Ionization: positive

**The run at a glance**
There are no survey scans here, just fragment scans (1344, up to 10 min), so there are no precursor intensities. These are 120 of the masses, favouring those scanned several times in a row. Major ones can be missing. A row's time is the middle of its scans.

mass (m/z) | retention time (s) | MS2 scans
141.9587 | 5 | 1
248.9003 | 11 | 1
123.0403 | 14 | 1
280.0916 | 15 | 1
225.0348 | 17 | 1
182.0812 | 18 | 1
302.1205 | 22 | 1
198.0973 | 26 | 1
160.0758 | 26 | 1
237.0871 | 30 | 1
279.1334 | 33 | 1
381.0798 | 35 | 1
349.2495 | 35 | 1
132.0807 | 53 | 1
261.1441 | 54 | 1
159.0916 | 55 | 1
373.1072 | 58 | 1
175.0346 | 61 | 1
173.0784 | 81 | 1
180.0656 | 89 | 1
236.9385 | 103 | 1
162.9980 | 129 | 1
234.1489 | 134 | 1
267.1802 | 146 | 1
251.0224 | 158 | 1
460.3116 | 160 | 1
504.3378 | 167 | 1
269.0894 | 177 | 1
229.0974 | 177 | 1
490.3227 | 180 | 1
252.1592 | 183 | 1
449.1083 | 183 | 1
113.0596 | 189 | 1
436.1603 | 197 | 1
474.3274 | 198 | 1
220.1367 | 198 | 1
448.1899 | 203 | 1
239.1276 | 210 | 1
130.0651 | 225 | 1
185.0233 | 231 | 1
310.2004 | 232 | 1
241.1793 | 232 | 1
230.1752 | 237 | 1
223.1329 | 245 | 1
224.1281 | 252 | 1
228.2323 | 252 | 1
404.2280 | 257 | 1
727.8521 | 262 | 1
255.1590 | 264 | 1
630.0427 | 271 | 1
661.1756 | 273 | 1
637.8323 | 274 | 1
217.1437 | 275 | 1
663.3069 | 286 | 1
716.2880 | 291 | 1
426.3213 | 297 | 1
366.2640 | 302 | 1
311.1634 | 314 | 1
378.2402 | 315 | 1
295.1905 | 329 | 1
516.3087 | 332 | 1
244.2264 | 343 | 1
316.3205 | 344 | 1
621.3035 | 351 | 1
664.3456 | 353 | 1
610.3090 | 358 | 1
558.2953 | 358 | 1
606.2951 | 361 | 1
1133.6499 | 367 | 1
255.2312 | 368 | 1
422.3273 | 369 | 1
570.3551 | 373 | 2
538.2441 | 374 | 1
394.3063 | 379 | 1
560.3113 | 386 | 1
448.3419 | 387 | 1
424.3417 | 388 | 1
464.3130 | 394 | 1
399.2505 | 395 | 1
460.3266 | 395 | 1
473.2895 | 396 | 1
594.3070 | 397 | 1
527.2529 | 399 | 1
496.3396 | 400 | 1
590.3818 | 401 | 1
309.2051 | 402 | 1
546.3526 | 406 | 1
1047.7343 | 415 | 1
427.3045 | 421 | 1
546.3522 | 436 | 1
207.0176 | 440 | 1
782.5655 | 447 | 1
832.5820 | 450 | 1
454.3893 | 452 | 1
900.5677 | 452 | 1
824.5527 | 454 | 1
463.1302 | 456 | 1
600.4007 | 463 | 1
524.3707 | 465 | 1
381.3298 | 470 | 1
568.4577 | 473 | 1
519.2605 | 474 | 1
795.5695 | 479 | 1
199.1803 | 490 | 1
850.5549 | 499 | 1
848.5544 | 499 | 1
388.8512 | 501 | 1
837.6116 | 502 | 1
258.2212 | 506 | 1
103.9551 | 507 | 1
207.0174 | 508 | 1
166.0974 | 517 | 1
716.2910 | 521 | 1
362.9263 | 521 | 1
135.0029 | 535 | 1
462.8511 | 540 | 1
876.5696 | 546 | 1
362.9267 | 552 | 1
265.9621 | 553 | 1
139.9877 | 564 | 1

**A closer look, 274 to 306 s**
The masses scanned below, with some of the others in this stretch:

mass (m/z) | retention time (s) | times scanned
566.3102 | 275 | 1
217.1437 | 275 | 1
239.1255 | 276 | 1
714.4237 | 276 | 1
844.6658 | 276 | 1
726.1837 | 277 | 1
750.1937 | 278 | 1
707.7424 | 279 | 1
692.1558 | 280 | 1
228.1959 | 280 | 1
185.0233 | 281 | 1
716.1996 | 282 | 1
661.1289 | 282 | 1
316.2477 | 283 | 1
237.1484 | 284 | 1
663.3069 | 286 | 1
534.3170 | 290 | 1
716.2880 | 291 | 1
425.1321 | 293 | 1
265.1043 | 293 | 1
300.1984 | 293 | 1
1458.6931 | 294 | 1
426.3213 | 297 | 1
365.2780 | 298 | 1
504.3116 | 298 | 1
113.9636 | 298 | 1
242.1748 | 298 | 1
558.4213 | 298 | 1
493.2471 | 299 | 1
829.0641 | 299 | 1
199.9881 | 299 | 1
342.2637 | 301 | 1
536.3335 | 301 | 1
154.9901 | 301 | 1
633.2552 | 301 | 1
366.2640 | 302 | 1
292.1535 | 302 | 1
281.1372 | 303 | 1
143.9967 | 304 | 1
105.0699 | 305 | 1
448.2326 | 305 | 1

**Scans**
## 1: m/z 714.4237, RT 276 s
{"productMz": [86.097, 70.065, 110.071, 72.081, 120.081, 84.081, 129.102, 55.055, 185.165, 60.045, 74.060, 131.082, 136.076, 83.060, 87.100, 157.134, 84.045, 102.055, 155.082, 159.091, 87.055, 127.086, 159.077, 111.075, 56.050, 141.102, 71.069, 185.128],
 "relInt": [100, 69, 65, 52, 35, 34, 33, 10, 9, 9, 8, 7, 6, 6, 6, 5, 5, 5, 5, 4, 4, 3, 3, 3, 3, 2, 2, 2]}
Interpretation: Fragments with one fitting formula: 157.134 C8H17N2O+, 136.076 C8H10NO+, 131.082 C5H11N2O2+, 129.102 C6H13N2O+, 120.081 C8H10N+, 110.071 C5H8N3+, 86.097 C5H12N+, 84.081 C5H10N+, 84.045 C4H6NO+, 83.060 C4H7N2+, 74.060 C3H8NO+, 72.081 C4H10N+, 70.065 C4H8N+, 60.045 C2H6NO+, 55.055 C4H7+. No formula scored well. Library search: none.

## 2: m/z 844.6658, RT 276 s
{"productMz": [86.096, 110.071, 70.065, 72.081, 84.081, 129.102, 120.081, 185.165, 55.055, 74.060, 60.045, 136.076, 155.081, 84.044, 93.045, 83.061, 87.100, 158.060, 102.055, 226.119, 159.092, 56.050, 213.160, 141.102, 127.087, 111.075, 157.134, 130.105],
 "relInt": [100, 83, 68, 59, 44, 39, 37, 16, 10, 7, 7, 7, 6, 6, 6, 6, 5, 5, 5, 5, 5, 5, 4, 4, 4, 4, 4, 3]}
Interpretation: Best ion formula, uncertain: C46H90N3O10+. This ion alone may not settle the call.
Fragment ions: 55.055 C4H7+; 56.050 C3H6N+; 60.045 C2H6NO+; 70.065 C4H8N+; 72.081 C4H10N+; 74.060 C3H8NO+; 83.061 C4H7N2+; 84.044 C4H6NO+; 84.081 C5H10N+; 86.096 C5H12N+; 93.045 C5H5N2+; 102.055 C4H8NO2+; 110.071 C5H8N3+; 120.081 C8H10N+; 129.102 C6H13N2O+; 136.076 C8H10NO+; 155.081 C7H11N2O2+; 158.060 C10H8NO+; 159.092 C10H11N2+; 185.165 C10H21N2O+; 226.119 C10H16N3O3+

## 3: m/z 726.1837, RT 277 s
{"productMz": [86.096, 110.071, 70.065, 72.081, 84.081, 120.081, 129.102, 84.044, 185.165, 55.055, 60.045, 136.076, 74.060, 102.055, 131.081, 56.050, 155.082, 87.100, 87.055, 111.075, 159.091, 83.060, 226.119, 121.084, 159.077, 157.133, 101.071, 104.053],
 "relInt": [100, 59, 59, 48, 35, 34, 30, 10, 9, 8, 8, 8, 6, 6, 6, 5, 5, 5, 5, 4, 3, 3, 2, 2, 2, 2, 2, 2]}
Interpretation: Fragments with one fitting formula: 155.082 C7H11N2O2+, 136.076 C8H10NO+, 131.081 C5H11N2O2+, 129.102 C6H13N2O+, 120.081 C8H10N+, 110.071 C5H8N3+, 102.055 C4H8NO2+, 86.096 C5H12N+, 84.081 C5H10N+, 84.044 C4H6NO+, 74.060 C3H8NO+, 72.081 C4H10N+, 70.065 C4H8N+, 60.045 C2H6NO+, 56.050 C3H6N+, 55.055 C4H7+. Tentative formulas, best first: C26H36N3O21+ 0.10. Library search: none.

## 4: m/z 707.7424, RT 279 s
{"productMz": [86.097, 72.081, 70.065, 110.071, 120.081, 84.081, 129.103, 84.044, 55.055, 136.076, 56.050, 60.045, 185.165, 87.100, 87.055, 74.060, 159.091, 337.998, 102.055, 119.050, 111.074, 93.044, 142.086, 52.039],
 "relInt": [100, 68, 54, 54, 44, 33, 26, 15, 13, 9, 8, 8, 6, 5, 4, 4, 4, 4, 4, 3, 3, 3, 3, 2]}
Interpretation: Fragments with one fitting formula: 129.103 C6H13N2O+, 120.081 C8H10N+, 110.071 C5H8N3+, 86.097 C5H12N+, 84.081 C5H10N+, 84.044 C4H6NO+, 72.081 C4H10N+, 70.065 C4H8N+, 60.045 C2H6NO+, 56.050 C3H6N+, 55.055 C4H7+. No formula scored well. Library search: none.

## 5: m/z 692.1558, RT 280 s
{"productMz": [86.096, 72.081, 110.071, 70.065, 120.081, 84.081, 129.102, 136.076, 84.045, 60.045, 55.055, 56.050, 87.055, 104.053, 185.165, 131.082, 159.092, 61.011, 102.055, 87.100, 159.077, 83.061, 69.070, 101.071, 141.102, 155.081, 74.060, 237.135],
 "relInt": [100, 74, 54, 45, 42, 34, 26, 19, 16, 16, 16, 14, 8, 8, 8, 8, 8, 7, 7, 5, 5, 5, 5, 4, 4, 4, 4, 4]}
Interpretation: Fragments with one fitting formula: 159.092 C10H11N2+, 159.077 C6H11N2O3+, 136.076 C8H10NO+, 131.082 C5H11N2O2+, 129.102 C6H13N2O+, 120.081 C8H10N+, 110.071 C5H8N3+, 102.055 C4H8NO2+, 87.055 C3H7N2O+, 86.096 C5H12N+, 84.081 C5H10N+, 84.045 C4H6NO+, 83.061 C4H7N2+, 72.081 C4H10N+, 70.065 C4H8N+, 60.045 C2H6NO+, 56.050 C3H6N+, 55.055 C4H7+. No formula scored well. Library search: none.

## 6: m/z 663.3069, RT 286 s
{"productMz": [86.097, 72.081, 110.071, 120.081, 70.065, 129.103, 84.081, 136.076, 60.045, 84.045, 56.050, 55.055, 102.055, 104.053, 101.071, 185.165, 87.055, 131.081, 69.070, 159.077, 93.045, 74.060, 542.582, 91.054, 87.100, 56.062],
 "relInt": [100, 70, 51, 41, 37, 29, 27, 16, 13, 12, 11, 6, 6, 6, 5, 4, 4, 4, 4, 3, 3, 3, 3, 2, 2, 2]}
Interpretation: Fragments with one fitting formula: 136.076 C8H10NO+, 129.103 C6H13N2O+, 120.081 C8H10N+, 110.071 C5H8N3+, 102.055 C4H8NO2+, 86.097 C5H12N+, 84.081 C5H10N+, 84.045 C4H6NO+, 72.081 C4H10N+, 70.065 C4H8N+, 60.045 C2H6NO+, 56.050 C3H6N+, 55.055 C4H7+. Tentative formulas, best first: C28H47N4O14+ 0.10. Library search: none.

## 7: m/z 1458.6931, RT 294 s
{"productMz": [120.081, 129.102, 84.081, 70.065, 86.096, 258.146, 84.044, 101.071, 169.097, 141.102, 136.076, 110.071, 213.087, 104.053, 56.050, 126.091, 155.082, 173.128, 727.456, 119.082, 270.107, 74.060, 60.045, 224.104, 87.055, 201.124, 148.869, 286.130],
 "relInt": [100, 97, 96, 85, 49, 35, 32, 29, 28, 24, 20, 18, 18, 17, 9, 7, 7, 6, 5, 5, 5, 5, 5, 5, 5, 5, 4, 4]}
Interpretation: Fragments with one fitting formula: 169.097 C8H13N2O2+, 155.082 C7H11N2O2+, 141.102 C7H13N2O+, 136.076 C8H10NO+, 129.102 C6H13N2O+, 126.091 C7H12NO+, 120.081 C8H10N+, 119.082 C4H11N2O2+, 110.071 C5H8N3+, 101.071 C4H9N2O+, 86.096 C5H12N+, 84.081 C5H10N+, 84.044 C4H6NO+, 74.060 C3H8NO+, 70.065 C4H8N+, 60.045 C2H6NO+, 56.050 C3H6N+. No formula scored well. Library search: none.

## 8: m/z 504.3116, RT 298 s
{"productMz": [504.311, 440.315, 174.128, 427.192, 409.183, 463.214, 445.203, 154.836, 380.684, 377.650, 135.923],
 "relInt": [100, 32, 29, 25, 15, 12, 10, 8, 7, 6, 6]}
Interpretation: Best ion formula, uncertain: C27H47NNaO4S+. This ion alone may not settle the call.

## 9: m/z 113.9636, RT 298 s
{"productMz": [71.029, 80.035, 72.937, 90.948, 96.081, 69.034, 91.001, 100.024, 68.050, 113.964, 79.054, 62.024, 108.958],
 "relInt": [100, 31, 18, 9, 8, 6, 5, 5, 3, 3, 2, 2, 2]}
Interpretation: Reads as iron adduct ion (FeC2H4NO+). A better scan would help confirm this.

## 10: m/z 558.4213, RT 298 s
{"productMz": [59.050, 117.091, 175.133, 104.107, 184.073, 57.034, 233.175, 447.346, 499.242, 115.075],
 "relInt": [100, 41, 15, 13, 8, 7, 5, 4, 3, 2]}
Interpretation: Likely PPG (9), CC(O)COC(C)COC(C)COC(C)COC(C)COC(C)COC(C)COC(C)COC(C)CO (C27H56O10, [M+NH4]+). Class: Organooxygen compounds.
Candidates for C27H56O10 [M+NH4]+, with the chance of each: 76% PPG (9), CC(O)COC(C)COC(C)COC(C)COC(C)COC(C)COC(C)COC(C)COC(C)CO; 24% something else
Fragment ions: 57.034 C3H5O+; 59.050 C3H7O+; 117.091 C6H13O2+; 175.133 C9H19O3+; 233.175 C12H25O4+

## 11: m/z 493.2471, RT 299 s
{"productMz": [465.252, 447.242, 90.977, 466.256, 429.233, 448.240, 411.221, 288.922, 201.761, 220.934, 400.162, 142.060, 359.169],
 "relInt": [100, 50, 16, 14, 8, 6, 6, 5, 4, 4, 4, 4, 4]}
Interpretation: Precursor loses CO to 465.252, CH2O2 to 447.242. Tentative formulas, best first: C24H37N4O5S+ 0.20. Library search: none.

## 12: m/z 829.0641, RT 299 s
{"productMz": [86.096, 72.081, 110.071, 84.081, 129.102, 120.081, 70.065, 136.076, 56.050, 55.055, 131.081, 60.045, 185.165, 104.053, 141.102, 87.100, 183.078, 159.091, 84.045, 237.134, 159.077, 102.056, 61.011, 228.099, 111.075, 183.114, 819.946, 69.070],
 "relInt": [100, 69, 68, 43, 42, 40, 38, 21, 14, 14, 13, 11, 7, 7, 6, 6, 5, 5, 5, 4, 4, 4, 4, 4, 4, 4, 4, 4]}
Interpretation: Fragments with one fitting formula: 136.076 C8H10NO+, 131.081 C5H11N2O2+, 129.102 C6H13N2O+, 120.081 C8H10N+, 110.071 C5H8N3+, 86.096 C5H12N+, 84.081 C5H10N+, 72.081 C4H10N+, 70.065 C4H8N+, 60.045 C2H6NO+, 56.050 C3H6N+, 55.055 C4H7+. No formula scored well. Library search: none.

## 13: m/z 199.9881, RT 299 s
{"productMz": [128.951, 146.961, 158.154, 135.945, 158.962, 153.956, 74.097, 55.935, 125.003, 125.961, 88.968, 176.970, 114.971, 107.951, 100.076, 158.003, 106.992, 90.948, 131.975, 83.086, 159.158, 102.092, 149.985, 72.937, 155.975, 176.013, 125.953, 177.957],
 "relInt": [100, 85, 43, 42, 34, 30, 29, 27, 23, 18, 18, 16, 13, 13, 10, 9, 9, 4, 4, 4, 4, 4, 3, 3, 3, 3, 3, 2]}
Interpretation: Likely inorganic or metal-containing ion.

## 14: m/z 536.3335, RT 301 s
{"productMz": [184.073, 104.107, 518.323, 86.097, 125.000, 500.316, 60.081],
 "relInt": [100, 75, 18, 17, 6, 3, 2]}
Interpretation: Tentatively the lipid LPC 18:2;O (C26H50NO8P, [M+H]+).
Fragment ions: 86.097 C5H12N+; 104.107 C5H14NO+; 125.000 C2H6O4P+; 184.073 C5H15NO4P+; 518.323 C26H49NO7P+ loss of H2O

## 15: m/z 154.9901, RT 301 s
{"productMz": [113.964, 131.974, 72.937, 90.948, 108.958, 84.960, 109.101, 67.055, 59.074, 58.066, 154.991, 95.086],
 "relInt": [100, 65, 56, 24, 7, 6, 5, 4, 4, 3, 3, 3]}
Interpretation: Likely inorganic or metal-containing ion.

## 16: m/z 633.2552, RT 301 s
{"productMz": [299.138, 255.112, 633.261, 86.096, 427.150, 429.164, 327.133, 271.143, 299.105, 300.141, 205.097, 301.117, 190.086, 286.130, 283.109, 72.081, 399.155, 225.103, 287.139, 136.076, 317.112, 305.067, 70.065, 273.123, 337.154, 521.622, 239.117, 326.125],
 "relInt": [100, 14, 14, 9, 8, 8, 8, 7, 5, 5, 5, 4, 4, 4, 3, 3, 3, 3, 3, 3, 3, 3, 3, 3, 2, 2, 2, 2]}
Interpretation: Best ion formula, uncertain: C33H37N4O9+. The call may need more than this one scan.
Fragment ions: 86.096 C5H12N+; 205.097 C11H13N2O2+; 255.112 C15H15N2O2+; 299.138 C17H19N2O3+; 327.133 C18H19N2O4+; 427.150 C22H23N2O7+; 429.164 C22H25N2O7+; 633.261 C33H37N4O9+ precursor

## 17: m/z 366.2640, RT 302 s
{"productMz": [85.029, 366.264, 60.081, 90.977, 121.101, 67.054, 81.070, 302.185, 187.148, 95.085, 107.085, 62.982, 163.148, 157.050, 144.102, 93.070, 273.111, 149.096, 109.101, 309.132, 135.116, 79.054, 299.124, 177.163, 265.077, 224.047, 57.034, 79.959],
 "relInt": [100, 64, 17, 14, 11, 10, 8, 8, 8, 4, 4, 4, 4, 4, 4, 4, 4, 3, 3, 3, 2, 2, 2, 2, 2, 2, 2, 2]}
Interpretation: Tentatively the lipid CAR 14:3 (C21H35NO4, [M+H]+).
Fragment ions: 60.081 C3H10N+; 67.054 C5H7+; 81.070 C6H9+; 85.029 C4H5O2+; 95.085 C7H11+; 107.085 C8H11+; 121.101 C9H13+; 163.148 C12H19+; 187.148 C14H19+; 366.264 C21H36NO4+ precursor

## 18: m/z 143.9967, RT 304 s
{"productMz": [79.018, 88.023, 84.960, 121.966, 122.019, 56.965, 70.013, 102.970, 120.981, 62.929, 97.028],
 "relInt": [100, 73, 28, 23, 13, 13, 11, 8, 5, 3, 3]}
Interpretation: Likely inorganic or metal-containing ion. A better scan would help confirm this.

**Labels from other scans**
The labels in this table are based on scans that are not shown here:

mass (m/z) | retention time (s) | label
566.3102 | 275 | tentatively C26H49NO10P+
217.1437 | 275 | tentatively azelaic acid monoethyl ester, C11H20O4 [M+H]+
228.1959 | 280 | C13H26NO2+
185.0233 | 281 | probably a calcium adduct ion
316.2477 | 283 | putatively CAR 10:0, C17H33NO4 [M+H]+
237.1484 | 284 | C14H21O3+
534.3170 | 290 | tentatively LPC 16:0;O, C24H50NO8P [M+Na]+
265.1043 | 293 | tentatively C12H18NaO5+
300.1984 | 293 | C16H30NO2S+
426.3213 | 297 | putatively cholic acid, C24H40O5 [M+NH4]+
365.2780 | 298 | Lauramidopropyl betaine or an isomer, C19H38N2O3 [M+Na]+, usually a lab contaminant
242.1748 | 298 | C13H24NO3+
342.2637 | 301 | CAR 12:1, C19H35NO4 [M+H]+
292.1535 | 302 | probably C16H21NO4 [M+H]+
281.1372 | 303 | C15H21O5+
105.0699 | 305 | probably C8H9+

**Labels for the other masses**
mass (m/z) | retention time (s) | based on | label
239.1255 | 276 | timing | probably [M+Na]+ of the molecule that gives 217.1437 (tentatively azelaic acid monoethyl ester)
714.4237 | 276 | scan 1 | no label
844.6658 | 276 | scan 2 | tentatively C46H90N3O10+
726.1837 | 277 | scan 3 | no label
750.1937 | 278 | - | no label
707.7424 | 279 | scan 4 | no label
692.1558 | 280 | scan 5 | no label
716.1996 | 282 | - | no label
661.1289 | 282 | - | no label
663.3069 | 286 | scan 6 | no label
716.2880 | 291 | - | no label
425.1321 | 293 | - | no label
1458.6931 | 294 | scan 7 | no label
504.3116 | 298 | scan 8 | tentatively C27H47NNaO4S+
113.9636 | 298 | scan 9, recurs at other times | probably an iron adduct ion (perhaps background, or a peak's tail)
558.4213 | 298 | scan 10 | likely PPG (9), C27H56O10 [M+NH4]+, usually a lab contaminant
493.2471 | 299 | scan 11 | no label
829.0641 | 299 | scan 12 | no label
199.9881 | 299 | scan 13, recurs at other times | probably an inorganic or metal-containing ion (perhaps background, or a peak's tail)
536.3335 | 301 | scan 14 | tentatively LPC 18:2;O, C26H50NO8P [M+H]+
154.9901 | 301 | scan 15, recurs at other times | probably an inorganic or metal-containing ion (perhaps background, or a peak's tail)
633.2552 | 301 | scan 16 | tentatively C33H37N4O9+
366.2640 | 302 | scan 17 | tentatively CAR 14:3, C21H35NO4 [M+H]+
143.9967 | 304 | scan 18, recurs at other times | probably an inorganic or metal-containing ion (perhaps background, or a peak's tail)
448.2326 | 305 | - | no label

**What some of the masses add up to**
- At 275 s, 2 masses probably come from one molecule, tentatively azelaic acid monoethyl ester (C11H20O4): 217.1437 [M+H]+ and 239.1255 [M+Na]+.